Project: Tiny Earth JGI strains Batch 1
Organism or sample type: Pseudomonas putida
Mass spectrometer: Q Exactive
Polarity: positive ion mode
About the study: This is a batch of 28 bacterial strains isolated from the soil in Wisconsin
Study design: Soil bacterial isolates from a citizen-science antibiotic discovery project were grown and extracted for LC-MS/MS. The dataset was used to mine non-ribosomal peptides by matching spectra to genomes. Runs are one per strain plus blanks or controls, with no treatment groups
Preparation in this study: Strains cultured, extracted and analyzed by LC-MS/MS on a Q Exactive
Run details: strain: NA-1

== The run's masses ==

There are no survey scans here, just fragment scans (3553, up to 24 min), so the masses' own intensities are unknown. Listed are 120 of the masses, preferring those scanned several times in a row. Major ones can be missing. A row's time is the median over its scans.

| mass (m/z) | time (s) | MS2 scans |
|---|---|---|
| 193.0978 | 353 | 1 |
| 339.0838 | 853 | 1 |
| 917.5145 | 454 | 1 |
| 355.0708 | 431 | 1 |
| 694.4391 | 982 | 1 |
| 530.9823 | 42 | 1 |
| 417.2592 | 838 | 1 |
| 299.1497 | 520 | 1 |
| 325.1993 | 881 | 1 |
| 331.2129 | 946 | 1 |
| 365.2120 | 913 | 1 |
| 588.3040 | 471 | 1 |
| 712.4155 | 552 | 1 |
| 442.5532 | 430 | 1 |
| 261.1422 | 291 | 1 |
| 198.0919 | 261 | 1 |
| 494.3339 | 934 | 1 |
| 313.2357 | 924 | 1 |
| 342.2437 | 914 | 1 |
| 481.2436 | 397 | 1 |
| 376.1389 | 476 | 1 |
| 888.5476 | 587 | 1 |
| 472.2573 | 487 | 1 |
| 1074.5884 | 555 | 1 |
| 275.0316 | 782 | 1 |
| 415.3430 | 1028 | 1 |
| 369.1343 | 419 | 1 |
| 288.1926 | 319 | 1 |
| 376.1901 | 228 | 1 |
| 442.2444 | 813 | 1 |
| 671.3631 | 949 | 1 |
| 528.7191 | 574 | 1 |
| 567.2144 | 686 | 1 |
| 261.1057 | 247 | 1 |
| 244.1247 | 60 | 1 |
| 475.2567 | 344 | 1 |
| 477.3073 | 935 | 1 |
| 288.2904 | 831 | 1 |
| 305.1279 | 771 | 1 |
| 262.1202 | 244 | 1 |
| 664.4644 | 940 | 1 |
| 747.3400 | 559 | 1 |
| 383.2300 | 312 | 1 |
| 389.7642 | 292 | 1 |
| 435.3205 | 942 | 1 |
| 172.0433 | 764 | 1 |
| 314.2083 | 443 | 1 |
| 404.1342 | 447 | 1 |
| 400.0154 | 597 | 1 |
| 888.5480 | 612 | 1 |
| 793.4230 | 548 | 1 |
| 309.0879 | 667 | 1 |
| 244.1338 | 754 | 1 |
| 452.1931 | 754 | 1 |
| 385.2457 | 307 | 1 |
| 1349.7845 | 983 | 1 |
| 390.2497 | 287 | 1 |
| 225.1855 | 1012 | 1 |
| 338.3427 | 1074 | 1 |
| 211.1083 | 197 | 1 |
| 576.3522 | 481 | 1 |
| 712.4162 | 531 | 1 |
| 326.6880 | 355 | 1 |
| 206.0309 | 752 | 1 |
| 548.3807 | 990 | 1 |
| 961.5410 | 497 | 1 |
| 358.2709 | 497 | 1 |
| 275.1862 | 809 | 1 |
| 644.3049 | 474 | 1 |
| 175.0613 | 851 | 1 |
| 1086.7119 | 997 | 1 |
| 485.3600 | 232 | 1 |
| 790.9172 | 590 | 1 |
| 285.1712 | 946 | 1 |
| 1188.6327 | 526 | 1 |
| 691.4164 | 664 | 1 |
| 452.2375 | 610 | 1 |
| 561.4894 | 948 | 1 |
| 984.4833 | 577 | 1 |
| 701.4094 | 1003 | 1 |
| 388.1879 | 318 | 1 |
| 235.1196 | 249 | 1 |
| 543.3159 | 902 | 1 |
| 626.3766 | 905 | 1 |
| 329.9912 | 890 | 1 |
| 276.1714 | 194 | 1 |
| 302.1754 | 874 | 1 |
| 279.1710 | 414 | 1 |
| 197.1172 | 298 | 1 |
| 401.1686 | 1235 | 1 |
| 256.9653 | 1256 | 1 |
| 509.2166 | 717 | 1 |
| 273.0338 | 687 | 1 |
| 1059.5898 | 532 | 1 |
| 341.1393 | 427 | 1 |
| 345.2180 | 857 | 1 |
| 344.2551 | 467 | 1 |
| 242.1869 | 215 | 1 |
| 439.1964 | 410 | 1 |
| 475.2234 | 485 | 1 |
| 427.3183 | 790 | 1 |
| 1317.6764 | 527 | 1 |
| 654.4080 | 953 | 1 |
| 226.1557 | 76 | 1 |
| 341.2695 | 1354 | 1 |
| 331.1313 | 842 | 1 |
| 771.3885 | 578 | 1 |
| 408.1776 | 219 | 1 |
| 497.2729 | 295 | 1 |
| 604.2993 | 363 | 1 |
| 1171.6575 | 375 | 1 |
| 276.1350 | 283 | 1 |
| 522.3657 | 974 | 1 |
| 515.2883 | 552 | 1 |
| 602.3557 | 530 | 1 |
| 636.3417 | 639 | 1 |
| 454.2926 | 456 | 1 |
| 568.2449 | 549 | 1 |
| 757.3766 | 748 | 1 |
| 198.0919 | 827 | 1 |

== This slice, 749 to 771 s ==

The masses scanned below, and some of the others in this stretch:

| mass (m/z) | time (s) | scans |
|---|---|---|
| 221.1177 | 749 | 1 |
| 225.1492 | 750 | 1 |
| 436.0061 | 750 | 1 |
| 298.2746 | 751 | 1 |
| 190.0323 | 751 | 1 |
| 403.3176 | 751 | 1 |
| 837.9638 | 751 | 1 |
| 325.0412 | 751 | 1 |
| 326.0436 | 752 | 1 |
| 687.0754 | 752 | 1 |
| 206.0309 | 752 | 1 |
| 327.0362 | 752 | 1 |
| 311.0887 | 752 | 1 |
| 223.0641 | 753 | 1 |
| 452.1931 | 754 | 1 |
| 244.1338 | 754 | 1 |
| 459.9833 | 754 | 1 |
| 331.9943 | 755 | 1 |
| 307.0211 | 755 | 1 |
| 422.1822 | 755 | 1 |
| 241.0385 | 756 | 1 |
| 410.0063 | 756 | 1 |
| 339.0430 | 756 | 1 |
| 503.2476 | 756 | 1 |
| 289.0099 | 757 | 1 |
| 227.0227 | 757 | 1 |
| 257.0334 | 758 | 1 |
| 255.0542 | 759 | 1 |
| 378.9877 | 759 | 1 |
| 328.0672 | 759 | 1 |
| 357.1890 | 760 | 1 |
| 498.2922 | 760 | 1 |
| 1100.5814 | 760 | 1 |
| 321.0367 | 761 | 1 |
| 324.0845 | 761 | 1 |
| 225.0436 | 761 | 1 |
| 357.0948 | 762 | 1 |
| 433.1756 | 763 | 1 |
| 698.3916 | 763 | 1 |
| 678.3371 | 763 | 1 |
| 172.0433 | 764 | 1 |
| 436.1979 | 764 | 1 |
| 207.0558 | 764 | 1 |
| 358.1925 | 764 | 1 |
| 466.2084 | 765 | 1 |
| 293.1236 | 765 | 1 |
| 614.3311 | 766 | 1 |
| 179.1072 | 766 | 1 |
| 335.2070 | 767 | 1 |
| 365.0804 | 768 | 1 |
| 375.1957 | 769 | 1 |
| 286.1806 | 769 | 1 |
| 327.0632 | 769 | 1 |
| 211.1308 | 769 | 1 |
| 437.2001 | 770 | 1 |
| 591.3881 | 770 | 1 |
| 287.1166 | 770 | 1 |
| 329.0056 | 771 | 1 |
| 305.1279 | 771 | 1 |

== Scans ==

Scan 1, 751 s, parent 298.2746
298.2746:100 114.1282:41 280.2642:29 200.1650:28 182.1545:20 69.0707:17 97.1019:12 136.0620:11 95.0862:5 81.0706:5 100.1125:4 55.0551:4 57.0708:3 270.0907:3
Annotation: The ion is C18H36NO2+.
Annotated peaks:
298.2746 = C18H36NO2+ precursor
280.2642 = C18H34NO+
200.1650 = C11H22NO2+
182.1545 = C11H20NO+
114.1282 = C7H16N+
100.1125 = C6H14N+
97.1019 = C7H13+
95.0862 = C7H11+
81.0706 = C6H9+
69.0707 = C5H9+
57.0708 = C4H9+
55.0551 = C4H7+

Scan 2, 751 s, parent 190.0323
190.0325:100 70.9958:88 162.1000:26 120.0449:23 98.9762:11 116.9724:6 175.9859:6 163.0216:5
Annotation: [M+H-H2O]+ of C10H9NO2S; best candidate, uncertain: Aeruginol, OCc1csc(-c2ccccc2O)n1. The call may need more than this one scan.
Possible structures for C10H9NO2S [M+H-H2O]+ (probability):
53% Aeruginol, OCc1csc(-c2ccccc2O)n1
47% not listed
Annotated peaks:
190.0325 = C10H8NOS+ precursor
163.0216 = C9H7OS+
120.0449 = C7H6NO+
70.9958 = C3H3S+

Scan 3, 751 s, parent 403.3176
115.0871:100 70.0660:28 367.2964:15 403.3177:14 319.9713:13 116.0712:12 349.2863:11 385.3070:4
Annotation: C21H43N2O5+; most likely C21H42N2O5 as [M+H]+. No structure assigned. Class: Carboxylic acids and derivatives.
Possible structures for C21H42N2O5 [M+H]+ (probability):
13% CCCCCCCCCCCCCC(O)C(O)C(=O)NC(CCCN)C(=O)O (in silico)
7% NCCCC(NC(=O)CC(O)CCCCCCCCCCCCCO)C(=O)O (in silico)
80% not listed
Annotated peaks:
403.3177 = C21H43N2O5+ precursor
385.3070 = C21H41N2O4+
367.2964 = C21H39N2O3+
349.2863 = C21H37N2O2+
116.0712 = C5H10NO2+
115.0871 = C5H11N2O+
70.0660 = C4H8N+

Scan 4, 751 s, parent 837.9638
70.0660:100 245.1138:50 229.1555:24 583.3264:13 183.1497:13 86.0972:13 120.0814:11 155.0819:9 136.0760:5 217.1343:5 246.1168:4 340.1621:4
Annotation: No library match. No formula scored well. Fragments with one fitting formula: 155.0819 C7H11N2O2+, 136.0760 C8H10NO+, 120.0814 C8H10N+, 86.0972 C5H12N+.

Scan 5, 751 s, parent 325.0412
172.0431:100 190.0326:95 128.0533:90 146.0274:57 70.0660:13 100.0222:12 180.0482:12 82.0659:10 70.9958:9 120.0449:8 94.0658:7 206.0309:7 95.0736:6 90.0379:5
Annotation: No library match. Formula candidates: C13H14N2O4PS+, score 0.32. Fragments with one fitting formula: 94.0658 C6H8N+, 82.0659 C5H8N+.

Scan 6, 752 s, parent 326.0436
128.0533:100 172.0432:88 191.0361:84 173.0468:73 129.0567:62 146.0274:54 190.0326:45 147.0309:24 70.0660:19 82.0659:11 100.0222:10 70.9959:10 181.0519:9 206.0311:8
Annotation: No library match. No formula scored well. Fragments with one fitting formula: 82.0659 C5H8N+.

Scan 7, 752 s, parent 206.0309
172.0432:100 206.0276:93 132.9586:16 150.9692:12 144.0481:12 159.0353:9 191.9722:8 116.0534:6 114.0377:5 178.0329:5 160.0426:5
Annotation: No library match. Formula candidates: C7H12NO2S2+, score 0.42. Neutral losses: H2S to 172.0432.

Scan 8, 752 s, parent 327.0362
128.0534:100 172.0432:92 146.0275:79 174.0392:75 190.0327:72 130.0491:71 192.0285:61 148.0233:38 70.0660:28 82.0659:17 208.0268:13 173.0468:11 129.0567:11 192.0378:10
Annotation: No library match. No formula scored well. Fragments with one fitting formula: 82.0659 C5H8N+.

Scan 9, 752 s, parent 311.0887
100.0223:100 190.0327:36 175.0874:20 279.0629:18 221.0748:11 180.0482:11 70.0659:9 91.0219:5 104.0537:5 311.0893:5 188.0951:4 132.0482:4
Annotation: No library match. Formula candidates: C14H19N2O2S2+, score 0.33. Neutral losses: CH4O to 279.0629. Fragments with one fitting formula: 70.0659 C4H8N+.

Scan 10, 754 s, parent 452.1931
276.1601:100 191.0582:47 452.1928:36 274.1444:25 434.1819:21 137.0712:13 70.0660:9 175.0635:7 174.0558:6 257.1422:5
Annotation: C22H30NO9+; most likely C22H29NO9 as [M+H]+. No structure assigned.
Annotated peaks:
452.1928 = C22H30NO9+ precursor
434.1819 = C22H28NO8+
276.1601 = C16H22NO3+
274.1444 = C16H20NO3+
191.0582 = C10H9NO3+•
174.0558 = C10H8NO2+
70.0660 = C4H8N+

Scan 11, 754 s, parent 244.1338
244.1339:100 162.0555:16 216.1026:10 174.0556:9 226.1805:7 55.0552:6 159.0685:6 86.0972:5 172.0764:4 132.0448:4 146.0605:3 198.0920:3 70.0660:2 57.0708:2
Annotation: C15H18NO2+; most likely C15H17NO2 as [M+H]+. No structure assigned.
Annotated peaks:
244.1339 = C15H18NO2+ precursor
216.1026 = C13H14NO2+
198.0920 = C13H12NO+
174.0556 = C10H8NO2+
172.0764 = C11H10NO+
162.0555 = C9H8NO2+
159.0685 = C10H9NO+•
146.0605 = C9H8NO+
132.0448 = C8H6NO+
86.0972 = C5H12N+
70.0660 = C4H8N+
57.0708 = C4H9+
55.0552 = C4H7+

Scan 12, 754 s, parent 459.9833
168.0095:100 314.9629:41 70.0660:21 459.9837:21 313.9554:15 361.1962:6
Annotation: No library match. Formula candidates: C15H10NO14S+, score 0.10.

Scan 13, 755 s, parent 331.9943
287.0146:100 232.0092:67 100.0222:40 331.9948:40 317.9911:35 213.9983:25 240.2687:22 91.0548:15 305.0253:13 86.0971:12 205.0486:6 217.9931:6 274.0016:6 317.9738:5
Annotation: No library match. No formula scored well. Fragments with one fitting formula: 91.0548 C7H7+, 86.0971 C5H12N+.

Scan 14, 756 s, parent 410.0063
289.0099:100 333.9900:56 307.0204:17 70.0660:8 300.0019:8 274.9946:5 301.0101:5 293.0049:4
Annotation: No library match. No formula scored well.

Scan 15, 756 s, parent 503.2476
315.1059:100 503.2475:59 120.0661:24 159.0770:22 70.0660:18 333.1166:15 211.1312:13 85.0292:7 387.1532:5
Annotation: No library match. No formula scored well. Fragments with one fitting formula: 159.0770 C6H11N2O3+, 120.0661 C4H10NO3+, 85.0292 C4H5O2+.

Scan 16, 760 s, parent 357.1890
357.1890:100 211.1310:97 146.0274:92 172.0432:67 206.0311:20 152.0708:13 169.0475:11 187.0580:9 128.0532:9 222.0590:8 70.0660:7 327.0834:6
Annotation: Ion formula probably C16H30NaO7+. Another ion of the same compound would help confirm this.

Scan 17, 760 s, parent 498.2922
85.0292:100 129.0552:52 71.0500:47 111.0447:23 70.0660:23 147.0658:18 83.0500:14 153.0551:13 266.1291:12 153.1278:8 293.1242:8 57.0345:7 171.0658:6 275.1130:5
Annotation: The ion is C22H44NO11+.
Annotated peaks:
293.1242 = C12H21O8+
171.0658 = C8H11O4+
153.1278 = C10H17O+
153.0551 = C8H9O3+
147.0658 = C6H11O4+
129.0552 = C6H9O3+
111.0447 = C6H7O2+
85.0292 = C4H5O2+
83.0500 = C5H7O+
71.0500 = C4H7O+
57.0345 = C3H5O+

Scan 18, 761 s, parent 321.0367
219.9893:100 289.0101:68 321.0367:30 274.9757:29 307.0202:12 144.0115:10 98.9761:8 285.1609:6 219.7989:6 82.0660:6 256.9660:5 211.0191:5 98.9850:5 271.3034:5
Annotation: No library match. Formula candidates: C13H9N2O8+, score 0.55. Neutral losses: CH4O to 289.0101. Fragments with one fitting formula: 82.0660 C5H8N+.

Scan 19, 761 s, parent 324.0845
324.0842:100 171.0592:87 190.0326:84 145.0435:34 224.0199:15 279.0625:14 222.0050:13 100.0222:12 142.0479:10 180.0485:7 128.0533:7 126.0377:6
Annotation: The ion is C14H18N3O2S2+. Class: Carboxylic acids and derivatives.
Annotated peaks:
324.0842 = C14H18N3O2S2+ precursor
279.0625 = C13H15N2OS2+
224.0199 = C10H10NOS2+
222.0050 = C10H8NOS2+
190.0326 = C10H8NOS+
180.0485 = C9H10NOS+
171.0592 = C7H11N2OS+
145.0435 = C5H9N2OS+
128.0533 = C6H10NS+
126.0377 = C6H8NS+
100.0222 = C4H6NS+

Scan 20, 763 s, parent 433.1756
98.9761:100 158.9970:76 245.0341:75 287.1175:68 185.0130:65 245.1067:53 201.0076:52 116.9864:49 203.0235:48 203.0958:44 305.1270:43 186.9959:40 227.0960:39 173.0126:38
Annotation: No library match. No formula scored well. Neutral losses: C6H10O4 to 287.1175.

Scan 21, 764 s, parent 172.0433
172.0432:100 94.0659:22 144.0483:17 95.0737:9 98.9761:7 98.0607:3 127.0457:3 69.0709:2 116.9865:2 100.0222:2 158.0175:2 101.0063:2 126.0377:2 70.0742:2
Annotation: The ion is C7H10NO2S+.
Annotated peaks:
172.0432 = C7H10NO2S+ precursor
144.0483 = C6H10NOS+
126.0377 = C6H8NS+
101.0063 = C4H5OS+
100.0222 = C4H6NS+
98.0607 = C5H8NO+
94.0659 = C6H8N+
69.0709 = C5H9+

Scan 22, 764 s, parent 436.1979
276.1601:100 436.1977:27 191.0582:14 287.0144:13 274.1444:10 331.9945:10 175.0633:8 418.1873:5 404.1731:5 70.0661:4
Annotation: Ion formula probably C22H30NO8+.
Annotated peaks:
436.1977 = C22H30NO8+ precursor
418.1873 = C22H28NO7+
404.1731 = C21H26NO7+
276.1601 = C16H22NO3+
274.1444 = C16H20NO3+
191.0582 = C10H9NO3+•
70.0661 = C4H8N+

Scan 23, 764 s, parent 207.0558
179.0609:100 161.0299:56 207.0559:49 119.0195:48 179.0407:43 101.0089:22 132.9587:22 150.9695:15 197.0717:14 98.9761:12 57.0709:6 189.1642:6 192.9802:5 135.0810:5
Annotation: [M+H-H2O]+ of C13H8N2O2, probably phenazine-1-carboxylic acid, O=C(O)c1cccc2nc3ccccc3nc12. Much of the strong signal is not assigned to this ion.

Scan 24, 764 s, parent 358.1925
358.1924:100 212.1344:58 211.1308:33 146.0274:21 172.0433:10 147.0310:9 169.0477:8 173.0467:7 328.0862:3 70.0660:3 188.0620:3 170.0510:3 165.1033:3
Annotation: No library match. No formula scored well. Neutral losses: C6H10O4 to 212.1344. Fragments with one fitting formula: 165.1033 C9H13N2O+, 70.0660 C4H8N+.

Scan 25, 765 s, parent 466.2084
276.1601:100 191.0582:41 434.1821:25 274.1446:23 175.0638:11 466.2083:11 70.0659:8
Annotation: Ion formula probably C23H32NO9+.
Annotated peaks:
466.2083 = C23H32NO9+ precursor
434.1821 = C22H28NO8+
276.1601 = C16H22NO3+
274.1446 = C16H20NO3+
191.0582 = C10H9NO3+•
175.0638 = C10H9NO2+•
70.0659 = C4H8N+

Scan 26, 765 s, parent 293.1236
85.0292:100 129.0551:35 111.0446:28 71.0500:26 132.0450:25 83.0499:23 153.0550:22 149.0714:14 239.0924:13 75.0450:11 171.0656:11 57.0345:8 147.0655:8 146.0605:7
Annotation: The ion is C12H21O8+.
Annotated peaks:
239.0924 = C12H15O5+
171.0656 = C8H11O4+
153.0550 = C8H9O3+
147.0655 = C6H11O4+
129.0551 = C6H9O3+
111.0446 = C6H7O2+
85.0292 = C4H5O2+
83.0499 = C5H7O+
75.0450 = C3H7O2+
71.0500 = C4H7O+
57.0345 = C3H5O+

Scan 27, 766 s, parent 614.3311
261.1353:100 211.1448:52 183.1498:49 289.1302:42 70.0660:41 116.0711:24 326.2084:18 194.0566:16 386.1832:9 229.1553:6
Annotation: Ion formula probably C30H44N7O7+.
Annotated peaks:
386.1832 = C19H24N5O4+
326.2084 = C16H28N3O4+
229.1553 = C11H21N2O3+
211.1448 = C11H19N2O2+
194.0566 = C8H8N3O3+
183.1498 = C10H19N2O+
116.0711 = C5H10NO2+
70.0660 = C4H8N+

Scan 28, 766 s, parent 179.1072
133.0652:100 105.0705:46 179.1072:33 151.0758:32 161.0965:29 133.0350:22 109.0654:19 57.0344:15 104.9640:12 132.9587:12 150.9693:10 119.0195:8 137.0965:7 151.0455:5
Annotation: C11H15O2+; most likely C11H14O2 as [M+H]+. No structure assigned.
Annotated peaks:
179.1072 = C11H15O2+ precursor
161.0965 = C11H13O+
151.0758 = C9H11O2+
137.0965 = C9H13O+
133.0652 = C9H9O+
109.0654 = C7H9O+
105.0705 = C8H9+
57.0344 = C3H5O+

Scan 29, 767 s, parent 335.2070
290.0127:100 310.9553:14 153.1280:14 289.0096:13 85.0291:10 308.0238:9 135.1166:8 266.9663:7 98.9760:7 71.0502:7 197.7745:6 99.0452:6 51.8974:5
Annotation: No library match. No formula scored well. Fragments with one fitting formula: 153.1280 C10H17O+, 85.0291 C4H5O2+.

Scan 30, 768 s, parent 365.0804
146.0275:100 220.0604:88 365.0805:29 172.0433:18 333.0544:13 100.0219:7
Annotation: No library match. No formula scored well. Neutral losses: CH4O to 333.0544.

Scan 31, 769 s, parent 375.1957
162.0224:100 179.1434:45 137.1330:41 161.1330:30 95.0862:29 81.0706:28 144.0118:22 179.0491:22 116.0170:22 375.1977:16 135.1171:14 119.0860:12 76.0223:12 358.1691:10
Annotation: C17H31N2O5S+; most likely C17H30N2O5S as [M+H]+. No structure assigned. Class: Carboxylic acids and derivatives.
Annotated peaks:
375.1977 = C17H31N2O5S+ precursor
358.1691 = C17H28NO5S+
179.1434 = C12H19O+
162.0224 = C5H8NO3S+
161.1330 = C12H17+
144.0118 = C5H6NO2S+
137.1330 = C10H17+
135.1171 = C10H15+
119.0860 = C9H11+
116.0170 = C4H6NOS+
95.0862 = C7H11+
81.0706 = C6H9+
76.0223 = C2H6NS+

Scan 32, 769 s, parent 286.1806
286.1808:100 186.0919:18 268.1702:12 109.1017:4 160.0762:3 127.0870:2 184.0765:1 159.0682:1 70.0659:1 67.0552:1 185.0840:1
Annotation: C18H24NO2+; most likely C18H23NO2 as [M+H]+. No structure assigned. Class: Quinolines and derivatives.
Possible structures for C18H23NO2 [M+H]+ (probability):
17% CC(=O)CCCCCCCc1cc(=O)c2ccccc2[nH]1
4% CCCCCC(O)CC=Cc1cc(=O)c2ccccc2[nH]1 (in silico)
79% not listed
Annotated peaks:
286.1808 = C18H24NO2+ precursor
268.1702 = C18H22NO+
186.0919 = C12H12NO+
184.0765 = C12H10NO+
160.0762 = C10H10NO+
109.1017 = C8H13+
70.0659 = C4H8N+
67.0552 = C5H7+

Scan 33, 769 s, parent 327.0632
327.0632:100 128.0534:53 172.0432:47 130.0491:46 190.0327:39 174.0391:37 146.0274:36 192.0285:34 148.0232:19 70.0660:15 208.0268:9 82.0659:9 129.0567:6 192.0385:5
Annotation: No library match. No formula scored well. Fragments with one fitting formula: 82.0659 C5H8N+.

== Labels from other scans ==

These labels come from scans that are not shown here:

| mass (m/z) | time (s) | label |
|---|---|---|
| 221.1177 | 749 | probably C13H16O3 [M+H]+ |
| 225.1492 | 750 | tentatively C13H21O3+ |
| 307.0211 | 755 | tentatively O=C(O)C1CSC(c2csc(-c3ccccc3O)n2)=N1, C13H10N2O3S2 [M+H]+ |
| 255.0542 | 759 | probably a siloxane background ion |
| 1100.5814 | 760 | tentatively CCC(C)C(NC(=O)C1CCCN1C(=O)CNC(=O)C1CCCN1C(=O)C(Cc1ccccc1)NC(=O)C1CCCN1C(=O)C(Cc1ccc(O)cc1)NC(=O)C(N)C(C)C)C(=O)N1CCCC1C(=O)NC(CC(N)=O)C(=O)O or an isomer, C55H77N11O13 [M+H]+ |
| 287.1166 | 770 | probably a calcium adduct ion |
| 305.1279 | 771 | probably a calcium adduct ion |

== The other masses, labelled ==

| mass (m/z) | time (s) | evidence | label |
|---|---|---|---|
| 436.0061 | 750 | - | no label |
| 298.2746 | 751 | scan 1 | C18H36NO2+ |
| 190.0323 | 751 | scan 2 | tentatively Aeruginol, C10H9NO2S [M+H-H2O]+ |
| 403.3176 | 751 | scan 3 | probably C21H42N2O5 [M+H]+ |
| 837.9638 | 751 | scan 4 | no label |
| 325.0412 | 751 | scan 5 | no label |
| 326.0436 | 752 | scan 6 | no label |
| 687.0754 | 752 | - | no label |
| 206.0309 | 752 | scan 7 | no label |
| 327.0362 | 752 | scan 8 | no label |
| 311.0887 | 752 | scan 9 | no label |
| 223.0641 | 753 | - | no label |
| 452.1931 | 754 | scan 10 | probably C22H29NO9 [M+H]+ |
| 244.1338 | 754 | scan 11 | probably C15H17NO2 [M+H]+ |
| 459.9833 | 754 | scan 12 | no label |
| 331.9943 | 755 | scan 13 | no label |
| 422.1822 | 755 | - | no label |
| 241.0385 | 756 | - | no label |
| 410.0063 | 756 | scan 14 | no label |
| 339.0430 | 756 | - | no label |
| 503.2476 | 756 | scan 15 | no label |
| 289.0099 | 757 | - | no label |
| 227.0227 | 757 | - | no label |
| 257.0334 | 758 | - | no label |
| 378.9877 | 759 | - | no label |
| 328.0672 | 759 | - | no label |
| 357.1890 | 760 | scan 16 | tentatively C16H30NaO7+ |
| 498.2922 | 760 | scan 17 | C22H44NO11+ |
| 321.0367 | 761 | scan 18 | no label |
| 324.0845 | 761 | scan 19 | C14H18N3O2S2+ |
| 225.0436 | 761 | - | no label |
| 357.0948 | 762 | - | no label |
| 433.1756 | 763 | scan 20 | no label |
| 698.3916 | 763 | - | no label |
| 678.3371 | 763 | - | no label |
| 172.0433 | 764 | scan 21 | C7H10NO2S+ |
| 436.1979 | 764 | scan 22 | tentatively C22H30NO8+ |
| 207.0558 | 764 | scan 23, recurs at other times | likely phenazine-1-carboxylic acid, C13H8N2O2 [M+H-H2O]+ (the spectrum may be mixed) (perhaps background, or a peak's tail) |
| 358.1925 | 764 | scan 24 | no label |
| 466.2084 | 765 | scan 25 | tentatively C23H32NO9+ |
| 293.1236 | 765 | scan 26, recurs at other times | C12H21O8+ (perhaps background, or a peak's tail) |
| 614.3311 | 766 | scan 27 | tentatively C30H44N7O7+ |
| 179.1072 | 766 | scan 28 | probably C11H14O2 [M+H]+ |
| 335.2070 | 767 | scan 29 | no label |
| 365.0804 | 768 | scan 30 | no label |
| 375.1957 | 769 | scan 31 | probably C17H30N2O5S [M+H]+ |
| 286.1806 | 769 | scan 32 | probably C18H23NO2 [M+H]+ |
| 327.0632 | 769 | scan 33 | no label |
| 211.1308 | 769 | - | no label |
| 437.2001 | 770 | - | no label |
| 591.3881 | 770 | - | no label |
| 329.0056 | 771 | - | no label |